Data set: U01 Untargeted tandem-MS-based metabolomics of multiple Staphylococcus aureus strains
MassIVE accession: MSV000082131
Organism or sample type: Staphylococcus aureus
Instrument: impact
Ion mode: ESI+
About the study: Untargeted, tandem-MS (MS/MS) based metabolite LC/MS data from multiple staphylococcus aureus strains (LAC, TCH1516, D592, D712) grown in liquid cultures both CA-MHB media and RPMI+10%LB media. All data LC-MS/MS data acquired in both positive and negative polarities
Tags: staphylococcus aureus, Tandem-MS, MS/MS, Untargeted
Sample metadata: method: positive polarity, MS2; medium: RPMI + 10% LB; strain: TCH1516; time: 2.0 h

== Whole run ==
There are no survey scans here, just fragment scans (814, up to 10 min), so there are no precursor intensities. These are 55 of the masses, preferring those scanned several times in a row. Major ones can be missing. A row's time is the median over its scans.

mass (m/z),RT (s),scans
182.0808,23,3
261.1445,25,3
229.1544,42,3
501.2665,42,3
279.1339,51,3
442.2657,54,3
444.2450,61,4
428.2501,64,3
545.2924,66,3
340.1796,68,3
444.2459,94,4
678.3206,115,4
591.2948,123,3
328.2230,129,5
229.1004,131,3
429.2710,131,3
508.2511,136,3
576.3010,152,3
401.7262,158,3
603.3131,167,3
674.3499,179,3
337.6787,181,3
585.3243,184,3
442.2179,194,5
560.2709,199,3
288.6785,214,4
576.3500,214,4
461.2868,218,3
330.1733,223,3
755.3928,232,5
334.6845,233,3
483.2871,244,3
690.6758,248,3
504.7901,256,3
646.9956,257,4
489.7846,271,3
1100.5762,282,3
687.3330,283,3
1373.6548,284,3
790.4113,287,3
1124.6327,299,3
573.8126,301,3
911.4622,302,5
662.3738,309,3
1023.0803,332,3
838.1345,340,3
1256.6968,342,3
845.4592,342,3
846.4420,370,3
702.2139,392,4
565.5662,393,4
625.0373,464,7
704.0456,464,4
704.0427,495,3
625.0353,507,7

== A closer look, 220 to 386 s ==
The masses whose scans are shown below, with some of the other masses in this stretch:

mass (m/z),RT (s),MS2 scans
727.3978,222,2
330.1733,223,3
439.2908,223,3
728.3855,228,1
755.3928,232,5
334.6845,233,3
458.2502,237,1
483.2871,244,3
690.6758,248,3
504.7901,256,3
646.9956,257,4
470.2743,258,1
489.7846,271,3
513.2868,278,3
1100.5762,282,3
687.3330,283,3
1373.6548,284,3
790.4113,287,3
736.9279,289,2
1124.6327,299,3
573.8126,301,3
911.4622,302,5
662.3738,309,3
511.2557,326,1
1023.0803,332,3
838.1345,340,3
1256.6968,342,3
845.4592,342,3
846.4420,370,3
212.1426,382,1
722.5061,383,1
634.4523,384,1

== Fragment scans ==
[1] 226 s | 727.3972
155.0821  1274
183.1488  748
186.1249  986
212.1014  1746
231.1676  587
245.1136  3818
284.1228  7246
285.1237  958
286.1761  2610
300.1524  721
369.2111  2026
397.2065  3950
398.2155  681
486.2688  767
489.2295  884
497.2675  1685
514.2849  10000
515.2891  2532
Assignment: Ion formula probably C32H55N8O11+. Confidence 0.88.
Annotated peaks:
- 212.1014 = C9H14N3O3+
- 183.1488 = C10H19N2O+
- 155.0821 = C7H11N2O2+

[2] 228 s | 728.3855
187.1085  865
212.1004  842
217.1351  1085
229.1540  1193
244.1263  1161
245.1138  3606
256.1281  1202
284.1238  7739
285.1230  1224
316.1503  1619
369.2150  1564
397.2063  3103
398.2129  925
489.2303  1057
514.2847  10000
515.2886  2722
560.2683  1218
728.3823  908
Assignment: Ion formula probably C32H54N7O12+. Confidence 0.56.
Annotated peaks:
- 728.3823 = precursor
- 369.2150 = C22H29N2O3+
- 285.1230 = C16H17N2O3+
- 229.1540 = C11H21N2O3+

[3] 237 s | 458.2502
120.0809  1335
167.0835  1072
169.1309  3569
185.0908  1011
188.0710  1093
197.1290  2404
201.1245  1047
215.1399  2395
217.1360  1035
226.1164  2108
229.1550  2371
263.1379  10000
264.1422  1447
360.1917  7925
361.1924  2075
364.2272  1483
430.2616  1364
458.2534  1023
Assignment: Fragments with one fitting formula: 120.0809 C8H10N+. No confident formula. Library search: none.

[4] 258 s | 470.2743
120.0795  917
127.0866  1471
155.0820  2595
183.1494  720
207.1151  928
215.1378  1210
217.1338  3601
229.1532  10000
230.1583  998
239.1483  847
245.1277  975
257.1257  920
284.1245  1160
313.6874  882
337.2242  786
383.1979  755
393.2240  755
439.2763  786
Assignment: No confident formula. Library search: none.

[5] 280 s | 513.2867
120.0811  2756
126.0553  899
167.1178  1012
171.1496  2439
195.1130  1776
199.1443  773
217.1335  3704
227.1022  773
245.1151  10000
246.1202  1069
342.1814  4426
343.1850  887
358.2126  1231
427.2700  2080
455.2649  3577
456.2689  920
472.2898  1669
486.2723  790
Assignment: Fragments with one fitting formula: 171.1496 C9H19N2O+, 126.0553 C6H8NO2+, 120.0811 C8H10N+. Possible markers: 120.0811 (phenylalanine immonium). No confident formula. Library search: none.

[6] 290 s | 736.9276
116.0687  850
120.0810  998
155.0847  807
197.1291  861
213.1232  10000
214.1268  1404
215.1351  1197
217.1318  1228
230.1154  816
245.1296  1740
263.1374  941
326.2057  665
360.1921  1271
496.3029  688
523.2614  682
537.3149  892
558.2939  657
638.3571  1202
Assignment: Fragments with one fitting formula: 155.0847 C12H11+, 120.0810 C8H10N+, 116.0687 C5H10NO2+. No confident formula. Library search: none.

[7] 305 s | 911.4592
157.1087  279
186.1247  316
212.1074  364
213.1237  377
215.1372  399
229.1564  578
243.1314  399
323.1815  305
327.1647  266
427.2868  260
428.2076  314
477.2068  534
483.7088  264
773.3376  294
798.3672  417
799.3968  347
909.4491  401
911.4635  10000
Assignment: Likely formula C46H64N8O10 ([M+Na]+, ion C46H64N8NaO10+). Confidence 0.82. Likely class: Carboxylic acids and derivatives. This ion alone may not settle the call.
Annotated peaks:
- 911.4635 = precursor
- 186.1247 = C11H17NNa+

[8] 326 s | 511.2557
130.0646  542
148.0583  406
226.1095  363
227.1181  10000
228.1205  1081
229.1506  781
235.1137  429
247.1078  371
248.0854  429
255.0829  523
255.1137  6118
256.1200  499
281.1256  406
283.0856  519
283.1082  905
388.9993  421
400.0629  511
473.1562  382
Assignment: Likely formula C27H34N4O6 ([M+H]+, ion C27H35N4O6+). This scan alone may not settle the call. Confidence 0.90.
Annotated peaks:
- 283.1082 = C16H15N2O3+
- 281.1256 = C17H17N2O2+
- 248.0854 = C8H14N3O6+
- 227.1181 = C14H15N2O+
- 130.0646 = C9H8N+

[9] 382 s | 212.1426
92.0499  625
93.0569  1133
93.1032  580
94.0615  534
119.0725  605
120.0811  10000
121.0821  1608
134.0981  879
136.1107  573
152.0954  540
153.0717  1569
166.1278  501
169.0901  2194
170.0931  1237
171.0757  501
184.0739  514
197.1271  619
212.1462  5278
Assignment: Ranked ion formulas (unconfirmed): C15H18N+, score 0.83. The first would be C15H17N as [M+H]+. If C15H18N+: fragments: 136.1107 C9H14N+, 120.0811 C8H10N+, 92.0499 C6H6N+. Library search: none.

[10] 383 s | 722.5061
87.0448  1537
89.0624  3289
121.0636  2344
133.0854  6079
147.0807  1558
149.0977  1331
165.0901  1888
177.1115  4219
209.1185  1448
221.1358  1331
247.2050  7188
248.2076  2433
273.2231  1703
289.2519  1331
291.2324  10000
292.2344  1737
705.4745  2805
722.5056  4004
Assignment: [M+NH4]+ of C37H68O12; a weak lead is CCCCCCCCCc1ccc(OCCOCCOCCOCCOCCOCCOCCOCCOCCOCCOCCO)cc1 or something close to it. Confidence 0.52.
Annotated peaks:
- 722.5056 = precursor
- 705.4745 = C37H69O12+
- 291.2324 = C19H31O2+
- 289.2519 = C20H33O+
- 247.2050 = C17H27O+
- 221.1358 = C10H21O5+
- 177.1115 = C8H17O4+
- 165.0901 = C10H13O2+
- 147.0807 = C10H11O+
- 133.0854 = C6H13O3+
- 121.0636 = C8H9O+
- 87.0448 = C4H7O2+
Structure candidates for C37H68O12 [M+NH4]+, most likely first:
- CCCCCCCCCc1ccc(OCCOCCOCCOCCOCCOCCOCCOCCOCCOCCOCCO)cc1 27%
- CCCCCCC(C)(C)c1ccc(OCCOCCOCCOCCOCCOCCOCCOCCOCCOCCOCCO)cc1 14%
- CCC(C)CCC(CC)c1ccc(OCCOCCOCCOCCOCCOCCOCCOCCOCCOCCOCCO)cc1 3%
- something else 56%

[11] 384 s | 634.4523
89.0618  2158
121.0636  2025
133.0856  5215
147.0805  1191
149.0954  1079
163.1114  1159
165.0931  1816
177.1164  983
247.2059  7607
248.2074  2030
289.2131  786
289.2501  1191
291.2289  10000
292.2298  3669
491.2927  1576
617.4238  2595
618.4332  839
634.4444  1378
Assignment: [M+NH4]+ of C33H60O10; best candidate, uncertain: Nonoxynol-9, CCCCCCCCCc1ccc(OCCOCCOCCOCCOCCOCCOCCOCCOCCO)cc1. Confidence 0.51.
Annotated peaks:
- 634.4444 = precursor
- 617.4238 = C33H61O10+
- 291.2289 = C19H31O2+
- 289.2501 = C20H33O+
- 289.2131 = C19H29O2+
- 247.2059 = C17H27O+
- 163.1114 = C11H15O+
- 149.0954 = C10H13O+
- 147.0805 = C10H11O+
- 133.0856 = C6H13O3+
- 121.0636 = C8H9O+
Structure candidates for C33H60O10 [M+NH4]+, most likely first:
- Nonoxynol-9, CCCCCCCCCc1ccc(OCCOCCOCCOCCOCCOCCOCCOCCOCCO)cc1 51%
- CCC(C)CCC(CC)c1ccc(OCCOCCOCCOCCOCCOCCOCCOCCOCCO)cc1 7%
- CCC(C)CC(C)(CC)c1ccc(OCCOCCOCCOCCOCCOCCOCCOCCOCCO)cc1 6%
- CCCCCCC(C)(C)c1ccc(OCCOCCOCCOCCOCCOCCOCCOCCOCCO)cc1 5%
- something else 31%

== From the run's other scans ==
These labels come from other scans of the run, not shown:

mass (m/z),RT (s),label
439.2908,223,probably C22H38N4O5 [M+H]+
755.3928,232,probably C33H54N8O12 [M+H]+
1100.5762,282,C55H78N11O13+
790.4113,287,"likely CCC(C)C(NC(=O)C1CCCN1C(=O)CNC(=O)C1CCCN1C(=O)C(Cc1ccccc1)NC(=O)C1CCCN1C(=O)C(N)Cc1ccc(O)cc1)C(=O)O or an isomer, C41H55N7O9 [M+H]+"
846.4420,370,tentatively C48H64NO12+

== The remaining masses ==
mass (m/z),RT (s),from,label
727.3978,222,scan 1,tentatively C32H55N8O11+
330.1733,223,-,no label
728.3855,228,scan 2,tentatively C32H54N7O12+
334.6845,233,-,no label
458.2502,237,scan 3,no label
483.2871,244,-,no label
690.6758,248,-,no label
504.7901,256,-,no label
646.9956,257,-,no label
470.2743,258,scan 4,no label
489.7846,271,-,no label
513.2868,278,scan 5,no label
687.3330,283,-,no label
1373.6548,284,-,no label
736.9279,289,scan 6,no label
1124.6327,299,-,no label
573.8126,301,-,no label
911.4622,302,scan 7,probably C46H64N8O10 [M+Na]+
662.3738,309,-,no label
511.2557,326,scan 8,probably C27H34N4O6 [M+H]+
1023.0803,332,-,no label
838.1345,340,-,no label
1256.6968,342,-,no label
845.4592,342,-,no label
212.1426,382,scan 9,no label
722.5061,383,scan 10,"tentatively CCCCCCCCCc1ccc(OCCOCCOCCOCCOCCOCCOCCOCCOCCOCCOCCO)cc1 or an isomer, C37H68O12 [M+NH4]+, usually a lab contaminant"
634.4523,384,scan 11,"tentatively Nonoxynol-9, C33H60O10 [M+NH4]+, usually a lab contaminant"